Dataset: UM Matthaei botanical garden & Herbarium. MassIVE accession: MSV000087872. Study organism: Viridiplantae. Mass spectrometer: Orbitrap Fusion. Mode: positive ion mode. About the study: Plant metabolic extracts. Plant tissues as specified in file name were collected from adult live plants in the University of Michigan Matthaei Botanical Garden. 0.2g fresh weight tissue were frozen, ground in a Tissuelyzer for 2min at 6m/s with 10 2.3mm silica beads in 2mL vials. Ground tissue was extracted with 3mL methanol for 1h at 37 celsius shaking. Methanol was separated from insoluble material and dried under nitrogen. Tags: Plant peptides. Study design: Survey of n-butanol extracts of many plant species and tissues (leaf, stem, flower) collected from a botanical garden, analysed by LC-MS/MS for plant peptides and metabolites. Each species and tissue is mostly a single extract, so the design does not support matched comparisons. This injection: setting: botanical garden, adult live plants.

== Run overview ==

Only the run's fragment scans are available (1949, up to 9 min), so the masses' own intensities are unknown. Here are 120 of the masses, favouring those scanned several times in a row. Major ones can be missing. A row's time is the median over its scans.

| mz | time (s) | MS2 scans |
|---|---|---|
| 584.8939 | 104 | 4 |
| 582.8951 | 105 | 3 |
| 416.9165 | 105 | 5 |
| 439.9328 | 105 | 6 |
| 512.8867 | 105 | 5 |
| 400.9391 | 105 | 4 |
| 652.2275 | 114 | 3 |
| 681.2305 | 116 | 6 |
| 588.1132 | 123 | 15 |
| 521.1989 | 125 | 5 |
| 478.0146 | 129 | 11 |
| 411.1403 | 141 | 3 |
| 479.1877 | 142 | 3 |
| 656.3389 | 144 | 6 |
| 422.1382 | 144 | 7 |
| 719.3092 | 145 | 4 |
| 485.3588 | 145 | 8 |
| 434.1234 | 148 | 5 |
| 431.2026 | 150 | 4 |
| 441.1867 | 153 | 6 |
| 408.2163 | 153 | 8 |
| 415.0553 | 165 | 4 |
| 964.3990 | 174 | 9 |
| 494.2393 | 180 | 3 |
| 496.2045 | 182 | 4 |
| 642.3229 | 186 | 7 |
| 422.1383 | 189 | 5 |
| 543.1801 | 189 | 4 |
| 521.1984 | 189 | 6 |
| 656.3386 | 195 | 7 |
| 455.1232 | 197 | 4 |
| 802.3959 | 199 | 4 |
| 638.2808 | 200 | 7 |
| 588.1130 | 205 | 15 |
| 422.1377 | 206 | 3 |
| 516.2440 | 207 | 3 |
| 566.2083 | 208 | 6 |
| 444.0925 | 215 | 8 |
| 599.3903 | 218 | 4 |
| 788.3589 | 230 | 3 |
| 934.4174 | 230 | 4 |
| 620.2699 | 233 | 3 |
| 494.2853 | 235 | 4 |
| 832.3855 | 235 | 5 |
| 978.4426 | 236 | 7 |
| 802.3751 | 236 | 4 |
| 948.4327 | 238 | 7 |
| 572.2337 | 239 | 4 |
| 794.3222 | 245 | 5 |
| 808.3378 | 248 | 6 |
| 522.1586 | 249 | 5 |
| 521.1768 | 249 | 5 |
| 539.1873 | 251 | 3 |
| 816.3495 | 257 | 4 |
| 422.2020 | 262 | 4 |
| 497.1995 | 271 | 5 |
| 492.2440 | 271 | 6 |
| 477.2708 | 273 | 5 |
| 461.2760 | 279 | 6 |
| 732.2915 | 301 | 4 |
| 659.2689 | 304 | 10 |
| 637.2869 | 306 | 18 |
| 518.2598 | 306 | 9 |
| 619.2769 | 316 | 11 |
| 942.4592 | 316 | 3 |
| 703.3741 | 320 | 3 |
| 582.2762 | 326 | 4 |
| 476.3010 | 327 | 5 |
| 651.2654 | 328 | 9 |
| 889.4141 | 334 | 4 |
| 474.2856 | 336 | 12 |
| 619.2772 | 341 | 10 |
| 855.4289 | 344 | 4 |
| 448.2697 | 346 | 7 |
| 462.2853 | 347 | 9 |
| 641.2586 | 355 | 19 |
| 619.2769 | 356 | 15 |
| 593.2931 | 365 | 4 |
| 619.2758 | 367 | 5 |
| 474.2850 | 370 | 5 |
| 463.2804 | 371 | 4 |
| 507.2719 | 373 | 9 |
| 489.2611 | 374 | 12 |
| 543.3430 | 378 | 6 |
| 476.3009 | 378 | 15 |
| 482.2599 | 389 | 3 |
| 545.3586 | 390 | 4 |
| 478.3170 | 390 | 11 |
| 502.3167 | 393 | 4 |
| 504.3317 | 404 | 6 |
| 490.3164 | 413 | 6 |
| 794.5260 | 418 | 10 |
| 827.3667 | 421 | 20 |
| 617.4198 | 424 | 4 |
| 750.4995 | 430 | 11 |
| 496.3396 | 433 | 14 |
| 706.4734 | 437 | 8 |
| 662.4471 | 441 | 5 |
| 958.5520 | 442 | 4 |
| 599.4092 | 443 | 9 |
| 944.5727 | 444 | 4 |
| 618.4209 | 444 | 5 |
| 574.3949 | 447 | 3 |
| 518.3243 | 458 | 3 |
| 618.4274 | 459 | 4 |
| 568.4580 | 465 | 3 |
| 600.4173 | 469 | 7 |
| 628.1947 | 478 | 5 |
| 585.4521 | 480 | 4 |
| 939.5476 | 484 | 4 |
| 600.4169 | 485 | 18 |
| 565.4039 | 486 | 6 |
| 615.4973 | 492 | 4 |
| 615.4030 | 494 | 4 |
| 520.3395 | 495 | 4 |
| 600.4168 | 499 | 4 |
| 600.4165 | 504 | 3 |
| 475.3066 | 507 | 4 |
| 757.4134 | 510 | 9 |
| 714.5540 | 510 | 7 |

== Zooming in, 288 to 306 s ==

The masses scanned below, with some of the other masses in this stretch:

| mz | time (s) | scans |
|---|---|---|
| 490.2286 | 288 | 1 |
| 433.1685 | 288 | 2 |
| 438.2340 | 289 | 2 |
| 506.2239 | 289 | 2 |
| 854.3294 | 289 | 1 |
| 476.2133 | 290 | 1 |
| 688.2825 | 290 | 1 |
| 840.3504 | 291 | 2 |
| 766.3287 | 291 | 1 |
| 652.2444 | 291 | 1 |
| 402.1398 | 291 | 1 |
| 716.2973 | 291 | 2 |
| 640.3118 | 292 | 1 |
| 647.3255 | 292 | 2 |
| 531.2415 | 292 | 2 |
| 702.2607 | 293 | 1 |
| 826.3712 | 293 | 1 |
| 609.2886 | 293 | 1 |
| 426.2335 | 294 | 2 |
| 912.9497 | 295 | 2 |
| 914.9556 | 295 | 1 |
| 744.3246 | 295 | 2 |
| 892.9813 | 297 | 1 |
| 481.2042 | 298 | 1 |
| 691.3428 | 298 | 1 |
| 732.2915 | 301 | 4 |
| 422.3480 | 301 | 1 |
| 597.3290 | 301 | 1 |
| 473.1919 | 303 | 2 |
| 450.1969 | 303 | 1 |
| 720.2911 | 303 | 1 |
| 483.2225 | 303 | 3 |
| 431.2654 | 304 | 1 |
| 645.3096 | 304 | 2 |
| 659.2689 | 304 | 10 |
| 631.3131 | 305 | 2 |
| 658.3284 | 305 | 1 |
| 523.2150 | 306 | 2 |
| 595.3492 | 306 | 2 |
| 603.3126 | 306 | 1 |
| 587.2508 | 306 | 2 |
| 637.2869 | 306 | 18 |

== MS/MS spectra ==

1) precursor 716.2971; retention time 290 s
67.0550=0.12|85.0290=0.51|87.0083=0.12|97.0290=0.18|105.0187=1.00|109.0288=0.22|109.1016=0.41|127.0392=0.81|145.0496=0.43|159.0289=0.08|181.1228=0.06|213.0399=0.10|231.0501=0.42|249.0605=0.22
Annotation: Likely formula C29H46O19 ([M+NH4]+, ion C29H50NO19+).
Assigned peaks: 249.0605 C9H13O8+; 231.0501 C9H11O7+; 213.0399 C9H9O6+; 181.1228 C11H17O2+; 159.0289 C6H7O5+; 145.0496 C6H9O4+; 127.0392 C6H7O3+; 109.1016 C8H13+; 109.0288 C6H5O2+; 105.0187 C3H5O4+; 97.0290 C5H5O2+; 87.0083 C3H3O3+; 85.0290 C4H5O2+; 67.0550 C5H7+

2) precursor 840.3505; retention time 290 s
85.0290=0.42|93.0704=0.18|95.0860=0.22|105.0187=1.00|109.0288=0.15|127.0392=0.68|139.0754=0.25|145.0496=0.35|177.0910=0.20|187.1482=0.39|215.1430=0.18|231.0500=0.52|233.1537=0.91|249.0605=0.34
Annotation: By mass alone: 145.0496 C6H9O4+, 127.0392 C6H7O3+, 109.0288 C6H5O2+, 105.0187 C3H5O4+, 95.0860 C7H11+, 93.0704 C7H9+, 85.0290 C4H5O2+.

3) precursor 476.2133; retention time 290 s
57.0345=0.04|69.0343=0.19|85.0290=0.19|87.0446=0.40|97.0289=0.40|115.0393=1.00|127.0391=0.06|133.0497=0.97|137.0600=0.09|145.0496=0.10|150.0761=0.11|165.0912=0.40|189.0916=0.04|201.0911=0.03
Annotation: Level 3: related to the [M+NH4]+ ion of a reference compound, CC(C)=CCc1cc(OC2OC(COC3OCC(O)(CO)C3O)C(O)C(O)C2O)ccc1O, with -CH2 (-14.0157 Da). Formula C21H30O11, [M+NH4]+. Probably one CH2 fewer (demethylated form or lower homolog); the site is not known. The link is tentative.
Assigned peaks: 189.0916 C12H13O2+; 165.0912 C10H13O2+; 150.0761 C5H12NO4+; 145.0496 C6H9O4+; 133.0497 C5H9O4+; 127.0391 C6H7O3+; 115.0393 C5H7O3+; 97.0289 C5H5O2+; 87.0446 C4H7O2+; 85.0290 C4H5O2+; 69.0343 C4H5O+; 57.0345 C3H5O+

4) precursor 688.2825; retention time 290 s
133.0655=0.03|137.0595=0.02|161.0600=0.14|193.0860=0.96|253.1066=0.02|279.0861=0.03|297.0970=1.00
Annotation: Tentative composition C31H46NO16+. This scan alone may not settle the call.
Assigned peaks: 297.0970 C14H17O7+; 193.0860 C11H13O3+; 161.0600 C10H9O2+

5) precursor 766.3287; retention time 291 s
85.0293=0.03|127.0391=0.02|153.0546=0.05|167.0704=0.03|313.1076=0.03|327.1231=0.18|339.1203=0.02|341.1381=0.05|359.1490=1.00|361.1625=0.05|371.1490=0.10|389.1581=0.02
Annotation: Likely formula C37H48O16 ([M+NH4]+, ion C37H52NO16+).
Assigned peaks: 371.1490 C21H23O6+; 359.1490 C20H23O6+; 341.1381 C20H21O5+; 327.1231 C19H19O5+; 153.0546 C8H9O3+

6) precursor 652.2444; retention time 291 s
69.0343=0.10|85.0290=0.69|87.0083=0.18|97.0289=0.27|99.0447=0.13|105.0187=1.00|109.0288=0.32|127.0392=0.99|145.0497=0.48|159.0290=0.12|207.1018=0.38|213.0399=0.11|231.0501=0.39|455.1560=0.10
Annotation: Likely formula C27H38O17 ([M+NH4]+, ion C27H42NO17+).
Assigned peaks: 455.1560 C21H27O11+; 231.0501 C9H11O7+; 213.0399 C9H9O6+; 207.1018 C12H15O3+; 159.0290 C6H7O5+; 145.0497 C6H9O4+; 127.0392 C6H7O3+; 109.0288 C6H5O2+; 105.0187 C3H5O4+; 99.0447 C5H7O2+; 97.0289 C5H5O2+; 87.0083 C3H3O3+; 85.0290 C4H5O2+; 69.0343 C4H5O+

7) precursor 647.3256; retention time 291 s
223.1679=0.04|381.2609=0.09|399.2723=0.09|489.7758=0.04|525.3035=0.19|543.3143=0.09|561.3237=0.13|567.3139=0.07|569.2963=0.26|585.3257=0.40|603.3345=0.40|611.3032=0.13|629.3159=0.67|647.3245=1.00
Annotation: Precursor loses H2O to 629.3159. Ranked ion formulas (unconfirmed): C29H52NaO14+ 0.77. If right, neutral C29H52O14, [M+Na]+. If C29H52NaO14+: assigned product ions: 629.3159 C29H50NaO13+, 603.3345 C28H52NaO12+, 585.3257 C28H50NaO11+, 569.2963 C29H45O11+, 567.3139 C28H48NaO10+, 543.3143 C26H48NaO10+, 525.3035 C26H46NaO9+, 399.2723 C20H40NaO6+, 381.2609 C20H38NaO5+, 223.1679 C12H24NaO2+.

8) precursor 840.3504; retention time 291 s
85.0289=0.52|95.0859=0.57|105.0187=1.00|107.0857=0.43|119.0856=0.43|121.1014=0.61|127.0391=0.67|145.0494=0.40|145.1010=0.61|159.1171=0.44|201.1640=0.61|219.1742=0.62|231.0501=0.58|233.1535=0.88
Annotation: By mass alone: 159.1171 C12H15+, 145.1010 C11H13+, 127.0391 C6H7O3+, 121.1014 C9H13+, 119.0856 C9H11+, 107.0857 C8H11+, 105.0187 C3H5O4+, 95.0859 C7H11+, 85.0289 C4H5O2+.

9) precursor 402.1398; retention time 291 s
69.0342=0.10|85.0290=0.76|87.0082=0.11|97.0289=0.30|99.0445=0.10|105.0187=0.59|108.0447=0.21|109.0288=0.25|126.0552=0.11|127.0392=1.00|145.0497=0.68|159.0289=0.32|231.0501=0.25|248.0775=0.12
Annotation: Ion formula C17H24NO10+; adduct and structure open.
Assigned peaks: 248.0775 C9H14NO7+; 231.0501 C9H11O7+; 159.0289 C6H7O5+; 145.0497 C6H9O4+; 127.0392 C6H7O3+; 109.0288 C6H5O2+; 105.0187 C3H5O4+; 99.0445 C5H7O2+; 97.0289 C5H5O2+; 87.0082 C3H3O3+; 85.0290 C4H5O2+; 69.0342 C4H5O+

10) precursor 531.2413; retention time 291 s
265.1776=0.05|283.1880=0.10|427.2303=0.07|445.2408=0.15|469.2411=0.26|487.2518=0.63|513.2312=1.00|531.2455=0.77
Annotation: Precursor loses H2O to 513.2312, CO2 to 487.2518, C3H2O3 to 445.2408. Ranked ion formulas (unconfirmed): C23H40NaO12+ 0.72. If right, neutral C23H40O12, [M+Na]+. If C23H40NaO12+: assigned product ions: 513.2312 C23H38NaO11+, 487.2518 C22H40NaO10+, 469.2411 C22H38NaO9+, 445.2408 C20H38NaO9+, 427.2303 C20H36NaO8+, 283.1880 C14H28NaO4+, 265.1776 C14H26NaO3+.

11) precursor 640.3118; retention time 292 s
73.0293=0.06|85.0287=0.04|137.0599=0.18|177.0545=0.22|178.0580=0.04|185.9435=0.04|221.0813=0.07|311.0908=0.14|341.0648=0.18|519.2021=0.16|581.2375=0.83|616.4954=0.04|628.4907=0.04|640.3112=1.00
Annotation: By mass alone: 137.0599 C8H9O2+, 85.0287 C4H5O2+.

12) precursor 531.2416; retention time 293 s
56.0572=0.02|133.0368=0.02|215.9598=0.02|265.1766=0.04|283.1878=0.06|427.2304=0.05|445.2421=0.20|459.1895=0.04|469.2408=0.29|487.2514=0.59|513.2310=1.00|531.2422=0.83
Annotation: Precursor loses H2O to 513.2310, CO2 to 487.2514, C3H2O3 to 445.2421.

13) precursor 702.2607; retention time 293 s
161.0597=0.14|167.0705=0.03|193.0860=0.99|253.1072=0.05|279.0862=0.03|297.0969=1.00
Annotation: Likely formula C31H40O17 ([M+NH4]+, ion C31H44NO17+).
Assigned peaks: 297.0969 C14H17O7+; 253.1072 C13H17O5+; 193.0860 C11H13O3+; 161.0597 C10H9O2+

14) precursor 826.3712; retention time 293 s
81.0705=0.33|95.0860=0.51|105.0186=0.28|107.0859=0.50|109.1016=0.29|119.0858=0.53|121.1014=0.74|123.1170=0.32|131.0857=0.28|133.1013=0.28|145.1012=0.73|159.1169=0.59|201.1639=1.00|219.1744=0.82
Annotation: By mass alone: 159.1169 C12H15+, 145.1012 C11H13+, 133.1013 C10H13+, 131.0857 C10H11+, 123.1170 C9H15+, 121.1014 C9H13+, 119.0858 C9H11+, 109.1016 C8H13+, 107.0859 C8H11+, 105.0186 C3H5O4+, 95.0860 C7H11+, 81.0705 C6H9+.

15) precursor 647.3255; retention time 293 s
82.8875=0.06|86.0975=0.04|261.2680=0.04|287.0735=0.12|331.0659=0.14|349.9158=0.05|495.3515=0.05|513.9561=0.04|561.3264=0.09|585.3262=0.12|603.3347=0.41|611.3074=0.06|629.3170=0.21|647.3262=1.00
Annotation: Precursor loses H2O to 629.3170, C3H2O3 to 561.3264.

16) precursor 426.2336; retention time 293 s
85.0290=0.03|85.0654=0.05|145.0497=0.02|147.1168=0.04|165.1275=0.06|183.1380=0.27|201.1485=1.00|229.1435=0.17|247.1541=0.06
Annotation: Likely formula C18H32O10 ([M+NH4]+, ion C18H36NO10+).
Assigned peaks: 247.1541 C12H23O5+; 229.1435 C12H21O4+; 201.1485 C11H21O3+; 183.1380 C11H19O2+; 165.1275 C11H17O+; 147.1168 C11H15+; 85.0654 C5H9O+

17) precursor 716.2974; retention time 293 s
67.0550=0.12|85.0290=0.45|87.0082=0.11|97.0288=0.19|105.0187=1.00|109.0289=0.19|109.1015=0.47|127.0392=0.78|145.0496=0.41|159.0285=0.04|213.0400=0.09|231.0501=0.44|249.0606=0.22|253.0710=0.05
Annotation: Likely formula C29H46O19 ([M+NH4]+, ion C29H50NO19+).
Assigned peaks: 253.0710 C12H13O6+; 249.0606 C9H13O8+; 231.0501 C9H11O7+; 213.0400 C9H9O6+; 159.0285 C6H7O5+; 145.0496 C6H9O4+; 127.0392 C6H7O3+; 109.1015 C8H13+; 109.0289 C6H5O2+; 105.0187 C3H5O4+; 97.0288 C5H5O2+; 87.0082 C3H3O3+; 85.0290 C4H5O2+; 67.0550 C5H7+

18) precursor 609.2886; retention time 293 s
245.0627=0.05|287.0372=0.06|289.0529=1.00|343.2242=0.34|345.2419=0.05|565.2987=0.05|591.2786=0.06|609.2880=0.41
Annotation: Likely formula C29H46O12 ([M+Na]+, ion C29H46NaO12+). Class: Prenol lipids.
Assigned peaks: 609.2880 C29H46NaO12+ precursor; 591.2786 C29H44NaO11+ (loss of H2O); 565.2987 C28H46NaO10+ (loss of CO2); 343.2242 C20H32NaO3+; 289.0529 C9H14NaO9+; 287.0372 C9H12NaO9+; 245.0627 C8H14NaO7+

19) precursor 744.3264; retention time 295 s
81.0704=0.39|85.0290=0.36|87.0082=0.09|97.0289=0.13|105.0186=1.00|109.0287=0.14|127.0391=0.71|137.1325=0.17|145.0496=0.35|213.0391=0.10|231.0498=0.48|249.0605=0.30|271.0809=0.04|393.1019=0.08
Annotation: Likely formula C31H50O19 ([M+NH4]+, ion C31H54NO19+).
Assigned peaks: 249.0605 C9H13O8+; 231.0498 C9H11O7+; 213.0391 C9H9O6+; 145.0496 C6H9O4+; 137.1325 C10H17+; 127.0391 C6H7O3+; 109.0287 C6H5O2+; 105.0186 C3H5O4+; 97.0289 C5H5O2+; 87.0082 C3H3O3+; 85.0290 C4H5O2+; 81.0704 C6H9+

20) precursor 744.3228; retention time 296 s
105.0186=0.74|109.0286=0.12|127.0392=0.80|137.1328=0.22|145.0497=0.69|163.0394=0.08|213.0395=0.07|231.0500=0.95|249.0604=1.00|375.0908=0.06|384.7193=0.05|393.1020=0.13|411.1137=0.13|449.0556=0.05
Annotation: By mass alone: 145.0497 C6H9O4+, 137.1328 C10H17+, 127.0392 C6H7O3+, 109.0286 C6H5O2+, 105.0186 C3H5O4+.

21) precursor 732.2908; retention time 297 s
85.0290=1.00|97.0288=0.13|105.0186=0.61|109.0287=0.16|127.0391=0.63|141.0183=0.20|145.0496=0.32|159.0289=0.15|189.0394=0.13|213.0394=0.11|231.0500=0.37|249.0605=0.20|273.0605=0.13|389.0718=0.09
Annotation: Likely formula C29H46O20 ([M+NH4]+, ion C29H50NO20+).
Assigned peaks: 389.0718 C15H17O12+; 273.0605 C11H13O8+; 249.0605 C9H13O8+; 231.0500 C9H11O7+; 213.0394 C9H9O6+; 189.0394 C7H9O6+; 159.0289 C6H7O5+; 145.0496 C6H9O4+; 141.0183 C6H5O4+; 127.0391 C6H7O3+; 109.0287 C6H5O2+; 105.0186 C3H5O4+; 97.0288 C5H5O2+; 85.0290 C4H5O2+

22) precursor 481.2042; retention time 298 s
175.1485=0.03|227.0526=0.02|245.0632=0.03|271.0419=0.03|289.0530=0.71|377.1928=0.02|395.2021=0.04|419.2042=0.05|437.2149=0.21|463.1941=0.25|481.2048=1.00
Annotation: Likely formula C22H34O10 ([M+Na]+, ion C22H34NaO10+).
Assigned peaks: 481.2048 C22H34NaO10+ precursor; 463.1941 C22H32NaO9+ (loss of H2O); 437.2149 C21H34NaO8+ (loss of CO2); 419.2042 C21H32NaO7+ (loss of CH2O3); 289.0530 C9H14NaO9+; 271.0419 C9H12NaO8+; 245.0632 C8H14NaO7+; 175.1485 C13H19+
Chance of each structure for C22H34O10 [M+Na]+: CC1=CC(O)CC(C)(C)C1C=CC(C)OC1OC(COC(=O)CC(=O)O)C(O)C(O)C1O (in silico) 0.10; CC1=C(C=CC(C)O)C(C)(C)CC(OC2OC(COC(=O)CC(=O)O)C(O)C(O)C2O)C1 (in silico) 0.04; other 0.86

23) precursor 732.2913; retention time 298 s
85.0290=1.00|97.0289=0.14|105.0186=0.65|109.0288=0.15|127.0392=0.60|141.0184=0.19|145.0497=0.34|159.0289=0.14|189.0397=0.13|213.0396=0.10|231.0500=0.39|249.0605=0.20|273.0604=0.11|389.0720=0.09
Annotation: Likely formula C29H46O20 ([M+NH4]+, ion C29H50NO20+). Class: Organooxygen compounds.
Assigned peaks: 389.0720 C15H17O12+; 273.0604 C11H13O8+; 249.0605 C9H13O8+; 231.0500 C9H11O7+; 213.0396 C9H9O6+; 189.0397 C7H9O6+; 159.0289 C6H7O5+; 145.0497 C6H9O4+; 141.0184 C6H5O4+; 127.0392 C6H7O3+; 109.0288 C6H5O2+; 105.0186 C3H5O4+; 97.0289 C5H5O2+; 85.0290 C4H5O2+

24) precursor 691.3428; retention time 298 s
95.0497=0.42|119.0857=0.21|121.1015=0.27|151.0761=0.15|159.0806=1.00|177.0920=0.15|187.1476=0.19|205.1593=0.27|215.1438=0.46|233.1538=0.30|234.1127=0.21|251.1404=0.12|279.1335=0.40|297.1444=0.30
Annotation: By mass alone: 121.1015 C9H13+, 119.0857 C9H11+, 95.0497 C6H7O+.

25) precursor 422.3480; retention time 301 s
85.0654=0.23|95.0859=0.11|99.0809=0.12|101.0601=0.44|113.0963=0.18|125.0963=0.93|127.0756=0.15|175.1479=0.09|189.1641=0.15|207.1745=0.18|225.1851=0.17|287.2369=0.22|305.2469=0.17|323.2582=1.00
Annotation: Ranked ion formulas (unconfirmed): C22H48NO6+ 0.57. If right, neutral C22H44O6, [M+NH4]+. If C22H48NO6+: assigned ions: 323.2582 C20H35O3+, 225.1851 C14H25O2+, 207.1745 C14H23O+, 189.1641 C14H21+, 175.1479 C13H19+, 127.0756 C7H11O2+, 125.0963 C8H13O+, 113.0963 C7H13O+, 101.0601 C5H9O2+, 99.0809 C6H11O+, 95.0859 C7H11+, 85.0654 C5H9O+.

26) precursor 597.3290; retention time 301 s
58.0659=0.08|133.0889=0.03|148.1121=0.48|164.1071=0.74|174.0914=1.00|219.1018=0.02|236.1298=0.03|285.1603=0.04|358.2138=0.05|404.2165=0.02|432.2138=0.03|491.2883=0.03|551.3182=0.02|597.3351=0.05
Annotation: By mass alone: 164.1071 C10H14NO+, 148.1121 C10H14N+.

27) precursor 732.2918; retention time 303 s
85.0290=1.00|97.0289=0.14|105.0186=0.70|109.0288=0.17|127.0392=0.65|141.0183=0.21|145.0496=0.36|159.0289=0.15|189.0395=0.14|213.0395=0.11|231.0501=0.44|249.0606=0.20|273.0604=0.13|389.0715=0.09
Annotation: Likely formula C29H46O20 ([M+NH4]+, ion C29H50NO20+). Class: Organooxygen compounds.
Assigned peaks: 389.0715 C15H17O12+; 273.0604 C11H13O8+; 249.0606 C9H13O8+; 231.0501 C9H11O7+; 213.0395 C9H9O6+; 189.0395 C7H9O6+; 159.0289 C6H7O5+; 145.0496 C6H9O4+; 141.0183 C6H5O4+; 127.0392 C6H7O3+; 109.0288 C6H5O2+; 105.0186 C3H5O4+; 97.0289 C5H5O2+; 85.0290 C4H5O2+

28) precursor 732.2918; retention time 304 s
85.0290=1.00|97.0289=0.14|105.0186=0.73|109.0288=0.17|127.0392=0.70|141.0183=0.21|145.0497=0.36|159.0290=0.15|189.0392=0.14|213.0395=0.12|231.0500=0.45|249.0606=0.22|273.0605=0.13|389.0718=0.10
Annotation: Likely formula C29H46O20 ([M+NH4]+, ion C29H50NO20+). Class: Organooxygen compounds.
Assigned peaks: 389.0718 C15H17O12+; 273.0605 C11H13O8+; 249.0606 C9H13O8+; 231.0500 C9H11O7+; 213.0395 C9H9O6+; 189.0392 C7H9O6+; 159.0290 C6H7O5+; 145.0497 C6H9O4+; 141.0183 C6H5O4+; 127.0392 C6H7O3+; 109.0288 C6H5O2+; 105.0186 C3H5O4+; 97.0289 C5H5O2+; 85.0290 C4H5O2+

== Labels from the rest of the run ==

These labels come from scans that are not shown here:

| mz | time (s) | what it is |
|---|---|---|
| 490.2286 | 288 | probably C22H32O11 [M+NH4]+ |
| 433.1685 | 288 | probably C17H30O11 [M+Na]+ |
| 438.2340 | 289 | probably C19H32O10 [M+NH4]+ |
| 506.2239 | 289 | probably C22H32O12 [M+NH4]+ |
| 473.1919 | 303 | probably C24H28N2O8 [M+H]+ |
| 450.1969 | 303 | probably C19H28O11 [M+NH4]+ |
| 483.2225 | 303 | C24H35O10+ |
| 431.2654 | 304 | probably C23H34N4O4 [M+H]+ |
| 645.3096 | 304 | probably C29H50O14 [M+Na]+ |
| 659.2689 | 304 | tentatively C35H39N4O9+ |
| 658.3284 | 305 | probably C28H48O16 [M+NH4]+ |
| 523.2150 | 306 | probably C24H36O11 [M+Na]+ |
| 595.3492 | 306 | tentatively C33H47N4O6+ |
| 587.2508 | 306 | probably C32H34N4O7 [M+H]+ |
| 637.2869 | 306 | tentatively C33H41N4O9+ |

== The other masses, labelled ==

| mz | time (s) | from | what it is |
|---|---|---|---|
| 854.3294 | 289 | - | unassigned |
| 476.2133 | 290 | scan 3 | probably C21H30O11 [M+NH4]+ |
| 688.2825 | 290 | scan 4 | tentatively C31H46NO16+ |
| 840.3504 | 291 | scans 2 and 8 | unassigned |
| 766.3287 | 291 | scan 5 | probably C37H48O16 [M+NH4]+ |
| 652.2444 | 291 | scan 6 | probably C27H38O17 [M+NH4]+ |
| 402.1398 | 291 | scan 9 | C17H24NO10+ |
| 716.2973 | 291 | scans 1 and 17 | probably C29H46O19 [M+NH4]+ |
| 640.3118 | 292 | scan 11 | unassigned |
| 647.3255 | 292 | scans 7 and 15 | unassigned |
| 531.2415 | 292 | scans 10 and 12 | unassigned |
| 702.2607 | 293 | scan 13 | probably C31H40O17 [M+NH4]+ |
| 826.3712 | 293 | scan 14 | unassigned |
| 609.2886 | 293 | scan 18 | probably C29H46O12 [M+Na]+ |
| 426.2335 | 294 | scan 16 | probably C18H32O10 [M+NH4]+ |
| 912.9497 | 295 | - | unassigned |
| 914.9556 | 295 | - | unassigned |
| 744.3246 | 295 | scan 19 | probably C31H50O19 [M+NH4]+ |
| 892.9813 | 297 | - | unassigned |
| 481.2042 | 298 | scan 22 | probably C22H34O10 [M+Na]+ |
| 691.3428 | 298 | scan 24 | unassigned |
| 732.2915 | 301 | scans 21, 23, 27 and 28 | probably C29H46O20 [M+NH4]+ |
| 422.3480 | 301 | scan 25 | unassigned |
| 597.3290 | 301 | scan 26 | unassigned |
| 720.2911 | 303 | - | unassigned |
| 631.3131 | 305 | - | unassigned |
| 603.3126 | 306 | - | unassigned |